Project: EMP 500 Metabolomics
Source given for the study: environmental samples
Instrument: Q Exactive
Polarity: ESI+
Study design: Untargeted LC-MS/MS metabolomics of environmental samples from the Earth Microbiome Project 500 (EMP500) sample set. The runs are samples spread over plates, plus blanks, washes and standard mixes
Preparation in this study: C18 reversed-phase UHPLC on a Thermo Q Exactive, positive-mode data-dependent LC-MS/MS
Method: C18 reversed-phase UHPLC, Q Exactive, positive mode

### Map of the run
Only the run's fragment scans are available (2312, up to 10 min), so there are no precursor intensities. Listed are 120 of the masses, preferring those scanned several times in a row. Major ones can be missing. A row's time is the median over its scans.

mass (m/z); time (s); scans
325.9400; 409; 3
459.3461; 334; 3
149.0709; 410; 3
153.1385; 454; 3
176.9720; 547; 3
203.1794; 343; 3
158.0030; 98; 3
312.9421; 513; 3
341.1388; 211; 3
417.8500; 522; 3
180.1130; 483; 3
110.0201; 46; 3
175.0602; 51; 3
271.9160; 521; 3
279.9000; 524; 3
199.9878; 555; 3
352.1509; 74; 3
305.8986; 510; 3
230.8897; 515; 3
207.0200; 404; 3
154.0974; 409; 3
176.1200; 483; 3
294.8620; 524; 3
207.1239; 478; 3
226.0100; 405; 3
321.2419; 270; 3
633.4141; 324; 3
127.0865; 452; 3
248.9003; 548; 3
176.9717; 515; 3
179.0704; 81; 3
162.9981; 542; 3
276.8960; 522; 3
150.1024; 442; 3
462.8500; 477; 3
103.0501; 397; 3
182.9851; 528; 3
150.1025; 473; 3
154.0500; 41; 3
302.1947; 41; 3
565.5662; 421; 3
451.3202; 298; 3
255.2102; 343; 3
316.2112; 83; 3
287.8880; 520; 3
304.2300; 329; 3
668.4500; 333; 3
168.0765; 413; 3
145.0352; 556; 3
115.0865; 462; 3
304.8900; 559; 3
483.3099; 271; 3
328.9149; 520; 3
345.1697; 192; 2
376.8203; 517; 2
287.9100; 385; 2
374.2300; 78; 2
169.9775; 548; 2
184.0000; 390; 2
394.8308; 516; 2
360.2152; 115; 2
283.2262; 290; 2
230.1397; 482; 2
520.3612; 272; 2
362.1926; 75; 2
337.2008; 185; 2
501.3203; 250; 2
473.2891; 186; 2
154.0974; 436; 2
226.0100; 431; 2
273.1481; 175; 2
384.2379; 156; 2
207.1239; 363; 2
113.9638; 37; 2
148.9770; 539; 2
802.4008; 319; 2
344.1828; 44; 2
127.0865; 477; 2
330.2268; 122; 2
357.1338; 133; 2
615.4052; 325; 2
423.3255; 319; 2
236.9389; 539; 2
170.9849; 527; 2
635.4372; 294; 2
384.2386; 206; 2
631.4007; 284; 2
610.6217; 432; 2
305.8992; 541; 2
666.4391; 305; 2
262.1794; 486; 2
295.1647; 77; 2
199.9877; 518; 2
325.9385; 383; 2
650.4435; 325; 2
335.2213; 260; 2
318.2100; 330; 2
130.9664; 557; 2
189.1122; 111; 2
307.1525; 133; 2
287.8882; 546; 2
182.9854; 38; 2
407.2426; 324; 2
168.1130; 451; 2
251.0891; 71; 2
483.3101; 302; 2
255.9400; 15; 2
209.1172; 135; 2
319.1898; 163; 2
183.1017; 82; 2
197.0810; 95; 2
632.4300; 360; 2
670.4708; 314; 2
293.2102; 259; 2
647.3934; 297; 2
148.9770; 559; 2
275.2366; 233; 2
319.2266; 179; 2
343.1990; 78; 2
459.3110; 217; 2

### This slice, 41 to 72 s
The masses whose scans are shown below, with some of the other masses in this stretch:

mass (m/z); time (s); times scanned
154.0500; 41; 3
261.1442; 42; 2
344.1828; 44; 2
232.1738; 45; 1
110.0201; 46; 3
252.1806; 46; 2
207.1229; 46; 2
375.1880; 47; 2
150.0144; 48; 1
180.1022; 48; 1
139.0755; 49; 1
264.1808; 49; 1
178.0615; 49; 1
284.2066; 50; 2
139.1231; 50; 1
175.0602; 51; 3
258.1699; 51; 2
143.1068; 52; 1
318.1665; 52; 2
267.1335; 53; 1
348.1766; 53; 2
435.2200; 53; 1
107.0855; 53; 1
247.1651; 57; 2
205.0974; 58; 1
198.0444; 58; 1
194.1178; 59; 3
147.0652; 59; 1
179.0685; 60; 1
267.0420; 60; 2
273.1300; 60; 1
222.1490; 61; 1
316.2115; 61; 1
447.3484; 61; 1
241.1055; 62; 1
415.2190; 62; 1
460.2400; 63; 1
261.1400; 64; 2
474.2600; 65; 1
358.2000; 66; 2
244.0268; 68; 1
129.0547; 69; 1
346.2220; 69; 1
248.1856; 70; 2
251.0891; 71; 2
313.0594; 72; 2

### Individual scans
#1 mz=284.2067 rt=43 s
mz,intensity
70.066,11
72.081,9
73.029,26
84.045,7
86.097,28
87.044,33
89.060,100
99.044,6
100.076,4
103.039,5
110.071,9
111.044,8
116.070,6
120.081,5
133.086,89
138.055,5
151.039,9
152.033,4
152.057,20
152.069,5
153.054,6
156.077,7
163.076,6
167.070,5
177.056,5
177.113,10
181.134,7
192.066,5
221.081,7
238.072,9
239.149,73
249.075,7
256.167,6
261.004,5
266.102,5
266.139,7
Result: Composition C12H30NO6+; not identified further. (p = 0.96). Likely class: Organooxygen compounds. A better scan would help confirm this.
Assigned peaks: m/z 73.029 C3H5O2+; m/z 87.044 C4H7O2+; m/z 89.060 C4H9O2+; m/z 99.044 C5H7O2+; m/z 103.039 C4H7O3+; m/z 111.044 C6H7O2+; m/z 239.149 C10H23O6+

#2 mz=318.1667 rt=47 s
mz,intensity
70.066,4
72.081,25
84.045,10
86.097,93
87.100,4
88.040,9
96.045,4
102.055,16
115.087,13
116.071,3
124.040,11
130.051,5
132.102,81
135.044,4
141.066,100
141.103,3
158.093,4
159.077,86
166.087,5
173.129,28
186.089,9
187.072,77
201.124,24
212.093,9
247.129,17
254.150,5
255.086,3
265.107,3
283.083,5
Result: Ion C13H24N3O6+, likely [M+H]+ of C13H23N3O6; structure open. (p = 0.99).
Assigned peaks: m/z 72.081 C4H10N+; m/z 84.045 C4H6NO+; m/z 86.097 C5H12N+; m/z 88.040 C3H6NO2+; m/z 96.045 C5H6NO+; m/z 102.055 C4H8NO2+; m/z 115.087 C5H11N2O+; m/z 124.040 C6H6NO2+; m/z 130.051 C5H8NO3+; m/z 132.102 C6H14NO2+; m/z 135.044 C8H7O2+; m/z 141.066 C6H9N2O2+; m/z 159.077 C6H11N2O3+; m/z 166.087 C9H12NO2+; m/z 173.129 C8H17N2O2+; m/z 187.072 C7H11N2O4+; m/z 201.124 C9H17N2O3+; m/z 247.129 C10H19N2O5+; m/z 254.150 C12H20N3O3+

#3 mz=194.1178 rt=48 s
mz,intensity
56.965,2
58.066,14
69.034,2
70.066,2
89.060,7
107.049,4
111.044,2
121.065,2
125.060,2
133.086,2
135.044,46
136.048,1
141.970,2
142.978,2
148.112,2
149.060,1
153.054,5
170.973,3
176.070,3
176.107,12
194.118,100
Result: Ion C11H16NO2+, likely [M+H]+ of C11H15NO2; structure open. (p = 0.90).
Assigned peaks: m/z 58.066 C3H8N+; m/z 70.066 C4H8N+; m/z 107.049 C7H7O+; m/z 111.044 C6H7O2+; m/z 135.044 C8H7O2+; m/z 176.107 C11H14NO+; m/z 194.118 C11H16NO2+ precursor

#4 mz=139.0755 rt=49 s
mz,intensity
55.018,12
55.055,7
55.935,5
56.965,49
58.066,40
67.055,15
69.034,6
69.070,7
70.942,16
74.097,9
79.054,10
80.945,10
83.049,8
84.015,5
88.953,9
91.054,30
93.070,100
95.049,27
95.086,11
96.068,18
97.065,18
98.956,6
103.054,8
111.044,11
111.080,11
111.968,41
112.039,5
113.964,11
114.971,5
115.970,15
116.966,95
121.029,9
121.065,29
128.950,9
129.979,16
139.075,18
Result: Composition C8H11O2+; not identified further. May be an in-source fragment.

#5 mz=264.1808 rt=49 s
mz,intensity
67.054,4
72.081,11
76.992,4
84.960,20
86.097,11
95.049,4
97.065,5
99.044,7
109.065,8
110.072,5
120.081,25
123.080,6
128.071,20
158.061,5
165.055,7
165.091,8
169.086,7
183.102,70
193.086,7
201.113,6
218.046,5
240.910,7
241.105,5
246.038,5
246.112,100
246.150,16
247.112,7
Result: Best ion formula, uncertain: C12H26NO5+. A better scan would help confirm this.

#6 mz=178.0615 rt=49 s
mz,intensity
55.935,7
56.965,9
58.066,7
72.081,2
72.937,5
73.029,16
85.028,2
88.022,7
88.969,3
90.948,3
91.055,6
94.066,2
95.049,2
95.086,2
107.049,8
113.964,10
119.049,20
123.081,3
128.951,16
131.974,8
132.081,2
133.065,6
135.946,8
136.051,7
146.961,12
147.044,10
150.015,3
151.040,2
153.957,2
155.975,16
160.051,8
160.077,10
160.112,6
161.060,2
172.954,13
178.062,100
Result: Neutral losses: H2O to 160.051, C2H2O to 136.051. By mass alone: 123.081 C8H11O+, 107.049 C7H7O+, 95.086 C7H11+, 95.049 C6H7O+, 94.066 C6H8N+, 85.028 C4H5O2+, 73.029 C3H5O2+, 72.081 C4H10N+, 58.066 C3H8N+. No confident formula. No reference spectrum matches.

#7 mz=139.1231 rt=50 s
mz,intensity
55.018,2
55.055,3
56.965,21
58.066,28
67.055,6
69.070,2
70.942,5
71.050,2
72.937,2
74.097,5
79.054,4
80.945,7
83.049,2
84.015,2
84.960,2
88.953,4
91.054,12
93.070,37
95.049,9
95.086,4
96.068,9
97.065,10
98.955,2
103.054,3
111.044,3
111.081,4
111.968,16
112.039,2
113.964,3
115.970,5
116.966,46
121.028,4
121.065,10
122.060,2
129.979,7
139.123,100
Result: Best ion formula, uncertain: C8H15N2+.

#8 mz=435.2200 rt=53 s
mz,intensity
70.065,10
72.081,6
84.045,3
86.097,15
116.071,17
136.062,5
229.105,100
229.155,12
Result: By mass alone: 116.071 C5H10NO2+, 86.097 C5H12N+, 72.081 C4H10N+, 70.065 C4H8N+. No confident formula. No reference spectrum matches.

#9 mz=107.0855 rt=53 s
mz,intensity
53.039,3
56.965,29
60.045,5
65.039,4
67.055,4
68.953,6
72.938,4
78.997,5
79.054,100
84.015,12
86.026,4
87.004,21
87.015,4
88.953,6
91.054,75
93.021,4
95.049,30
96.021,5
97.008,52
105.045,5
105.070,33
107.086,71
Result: Composition C8H11+; not identified further. May be an in-source fragment.

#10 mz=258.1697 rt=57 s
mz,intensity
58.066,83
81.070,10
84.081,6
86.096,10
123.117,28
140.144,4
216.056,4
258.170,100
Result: Ion C13H24NO4+, likely [M+H]+ of C13H23NO4; structure open. (p = 0.97).
Ranked candidates for C13H23NO4 [M+H]+: 4-oxo-4-(2,2,6,6-tetramethylpiperidin-4-yl)oxybutanoic acid, CC1(C)CC(OC(=O)CCC(=O)O)CC(C)(C)N1 39%; COC(=O)CC(=O)OC1CC(C)(C)NC(C)(C)C1 7%; other 54%
Assigned peaks: m/z 58.066 C3H8N+; m/z 81.070 C6H9+; m/z 84.081 C5H10N+; m/z 86.096 C5H12N+; m/z 123.117 C9H15+; m/z 140.144 C9H18N+; m/z 258.170 C13H24NO4+ precursor

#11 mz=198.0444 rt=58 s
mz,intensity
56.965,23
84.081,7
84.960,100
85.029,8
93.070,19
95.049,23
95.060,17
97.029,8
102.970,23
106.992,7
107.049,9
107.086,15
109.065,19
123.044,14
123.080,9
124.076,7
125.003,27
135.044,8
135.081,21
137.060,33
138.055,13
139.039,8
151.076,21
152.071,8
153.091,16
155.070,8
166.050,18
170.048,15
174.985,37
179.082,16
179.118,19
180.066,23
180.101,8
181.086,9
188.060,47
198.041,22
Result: Likely calcium adduct ion: CaC7H12NO3+. A better scan would help confirm this. (p = 0.73)

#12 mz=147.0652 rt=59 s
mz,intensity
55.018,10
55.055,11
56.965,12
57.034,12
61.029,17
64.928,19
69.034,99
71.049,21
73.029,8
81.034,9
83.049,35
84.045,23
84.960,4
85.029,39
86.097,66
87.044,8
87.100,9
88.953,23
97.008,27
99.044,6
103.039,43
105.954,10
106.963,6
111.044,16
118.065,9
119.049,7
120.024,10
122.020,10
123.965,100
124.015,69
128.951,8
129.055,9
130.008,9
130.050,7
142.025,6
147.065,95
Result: Neutral losses: 2 H2O to 111.044, CH2O2 + H2O to 83.049. By mass alone: 129.055 C6H9O3+, 103.039 C4H7O3+, 87.044 C4H7O2+, 85.029 C4H5O2+, 84.045 C4H6NO+, 83.049 C5H7O+, 81.034 C5H5O+, 73.029 C3H5O2+, 71.049 C4H7O+, 69.034 C4H5O+, 61.029 C2H5O2+, 57.034 C3H5O+, 55.055 C4H7+, 55.018 C3H3O+. No confident formula. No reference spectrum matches.

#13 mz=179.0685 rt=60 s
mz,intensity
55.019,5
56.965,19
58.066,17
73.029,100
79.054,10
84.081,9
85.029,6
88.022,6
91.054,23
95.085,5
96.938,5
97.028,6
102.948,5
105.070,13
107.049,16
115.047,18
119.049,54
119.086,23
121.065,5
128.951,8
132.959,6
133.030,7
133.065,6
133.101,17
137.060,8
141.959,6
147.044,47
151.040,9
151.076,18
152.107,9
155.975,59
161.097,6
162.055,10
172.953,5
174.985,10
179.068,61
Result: Best ion formula, uncertain: C8H12NaO3+. This spectrum alone may not be enough to confirm it.

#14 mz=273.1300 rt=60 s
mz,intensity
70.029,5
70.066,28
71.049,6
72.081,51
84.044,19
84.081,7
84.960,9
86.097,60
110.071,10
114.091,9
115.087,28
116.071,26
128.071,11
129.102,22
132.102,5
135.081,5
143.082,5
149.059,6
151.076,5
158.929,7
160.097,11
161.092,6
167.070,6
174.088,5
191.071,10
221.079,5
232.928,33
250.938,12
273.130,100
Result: By mass alone: 135.081 C9H11O+, 110.071 C5H8N3+, 72.081 C4H10N+, 71.049 C4H7O+, 70.066 C4H8N+, 70.029 C3H4NO+. No confident formula. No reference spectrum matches.

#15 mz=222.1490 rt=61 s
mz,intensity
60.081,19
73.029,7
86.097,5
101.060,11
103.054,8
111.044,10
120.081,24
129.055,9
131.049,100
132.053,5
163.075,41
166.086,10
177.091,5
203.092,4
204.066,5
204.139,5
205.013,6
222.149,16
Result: Composition C13H20NO2+; not identified further.

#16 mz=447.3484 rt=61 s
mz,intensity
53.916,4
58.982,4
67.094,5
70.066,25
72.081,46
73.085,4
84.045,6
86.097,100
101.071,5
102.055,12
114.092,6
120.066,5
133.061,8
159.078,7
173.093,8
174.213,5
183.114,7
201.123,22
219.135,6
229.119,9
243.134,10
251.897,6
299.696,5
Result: By mass alone: 120.066 C4H10NO3+, 114.092 C6H12NO+, 102.055 C4H8NO2+, 101.071 C4H9N2O+, 86.097 C5H12N+, 84.045 C4H6NO+, 72.081 C4H10N+, 70.066 C4H8N+. No confident formula. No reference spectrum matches.

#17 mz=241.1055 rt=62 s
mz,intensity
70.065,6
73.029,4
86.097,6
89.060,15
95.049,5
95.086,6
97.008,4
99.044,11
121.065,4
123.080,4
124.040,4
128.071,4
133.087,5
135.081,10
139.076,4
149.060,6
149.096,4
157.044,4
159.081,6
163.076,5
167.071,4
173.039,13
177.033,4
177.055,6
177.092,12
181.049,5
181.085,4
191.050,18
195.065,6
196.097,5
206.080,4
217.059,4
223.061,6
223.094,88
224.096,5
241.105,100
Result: Neutral losses: H2O to 223.094. By mass alone: 135.081 C9H11O+, 99.044 C5H7O2+, 95.086 C7H11+, 95.049 C6H7O+, 89.060 C4H9O2+, 86.097 C5H12N+, 70.065 C4H8N+. No confident formula. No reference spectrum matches.

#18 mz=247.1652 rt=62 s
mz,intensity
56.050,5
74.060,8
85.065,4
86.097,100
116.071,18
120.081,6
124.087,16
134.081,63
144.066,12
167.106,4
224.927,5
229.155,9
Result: Ion C11H23N2O4+, likely [M+H]+ of C11H22N2O4; structure open. (p = 0.97). Likely class: Carboxylic acids and derivatives.
Ranked candidates for C11H22N2O4 [M+H]+: CCC(C)C(N)C(=O)NC(C(=O)OC)C(C)O (in silico) 10%; other 90%
Assigned peaks: m/z 56.050 C3H6N+; m/z 74.060 C3H8NO+; m/z 85.065 C5H9O+; m/z 86.097 C5H12N+; m/z 116.071 C5H10NO2+; m/z 120.081 C8H10N+; m/z 134.081 C5H12NO3+; m/z 144.066 C6H10NO3+; m/z 167.106 C10H15O2+; m/z 229.155 C11H21N2O3+

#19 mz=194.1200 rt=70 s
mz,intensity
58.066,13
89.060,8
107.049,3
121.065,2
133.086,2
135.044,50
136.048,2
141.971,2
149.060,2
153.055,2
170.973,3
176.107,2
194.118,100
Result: Ion C11H16NO2+, likely [M+H]+ of C11H15NO2; structure open. (p = 0.81).
Ranked candidates for C11H15NO2 [M+H]+: Butyl 4-aminobenzoate, CCCCOC(=O)c1ccc(N)cc1 20%; pentyl pyridine-4-carboxylate, CCCCCOC(=O)c1ccncc1 4%; other 76%
Assigned peaks: m/z 58.066 C3H8N+; m/z 107.049 C7H7O+; m/z 135.044 C8H7O2+; m/z 149.060 C9H9O2+; m/z 176.107 C11H14NO+; m/z 194.118 C11H16NO2+ precursor

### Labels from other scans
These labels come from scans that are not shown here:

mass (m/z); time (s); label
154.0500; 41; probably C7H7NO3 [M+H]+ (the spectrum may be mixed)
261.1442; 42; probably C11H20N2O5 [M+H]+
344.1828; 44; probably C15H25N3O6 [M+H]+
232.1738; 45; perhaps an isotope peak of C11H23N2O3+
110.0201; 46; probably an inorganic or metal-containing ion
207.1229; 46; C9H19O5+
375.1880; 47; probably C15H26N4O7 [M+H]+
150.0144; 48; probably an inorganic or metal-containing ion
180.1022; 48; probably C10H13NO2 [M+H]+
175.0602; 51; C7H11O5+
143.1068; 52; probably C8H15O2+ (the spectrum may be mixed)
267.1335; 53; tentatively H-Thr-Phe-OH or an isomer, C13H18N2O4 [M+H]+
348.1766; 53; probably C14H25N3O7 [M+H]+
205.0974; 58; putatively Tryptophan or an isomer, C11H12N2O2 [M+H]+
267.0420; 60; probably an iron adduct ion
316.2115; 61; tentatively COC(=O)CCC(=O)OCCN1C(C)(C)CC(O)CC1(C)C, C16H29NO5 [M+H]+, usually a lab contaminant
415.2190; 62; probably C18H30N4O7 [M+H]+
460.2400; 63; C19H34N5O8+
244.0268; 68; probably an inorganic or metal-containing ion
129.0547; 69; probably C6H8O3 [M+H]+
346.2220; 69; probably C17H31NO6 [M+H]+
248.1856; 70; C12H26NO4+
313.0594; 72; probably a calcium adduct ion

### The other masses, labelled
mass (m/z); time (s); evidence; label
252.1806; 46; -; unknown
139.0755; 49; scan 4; probably C8H11O2+
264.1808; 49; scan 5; tentatively C12H26NO5+
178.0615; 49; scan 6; unknown
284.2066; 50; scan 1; probably C12H30NO6+
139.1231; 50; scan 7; tentatively C8H15N2+
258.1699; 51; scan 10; probably C13H23NO4 [M+H]+
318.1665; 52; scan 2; probably C13H23N3O6 [M+H]+
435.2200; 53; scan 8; unknown
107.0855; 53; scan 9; probably C8H11+
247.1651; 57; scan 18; probably C11H22N2O4 [M+H]+
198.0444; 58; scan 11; probably a calcium adduct ion
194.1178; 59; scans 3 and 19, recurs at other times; probably C11H15NO2 [M+H]+ (perhaps background, or a peak's tail)
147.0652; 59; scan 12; unknown
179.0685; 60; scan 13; tentatively C8H12NaO3+
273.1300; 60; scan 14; unknown
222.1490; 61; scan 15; probably C13H20NO2+
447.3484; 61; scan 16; unknown
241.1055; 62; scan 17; unknown
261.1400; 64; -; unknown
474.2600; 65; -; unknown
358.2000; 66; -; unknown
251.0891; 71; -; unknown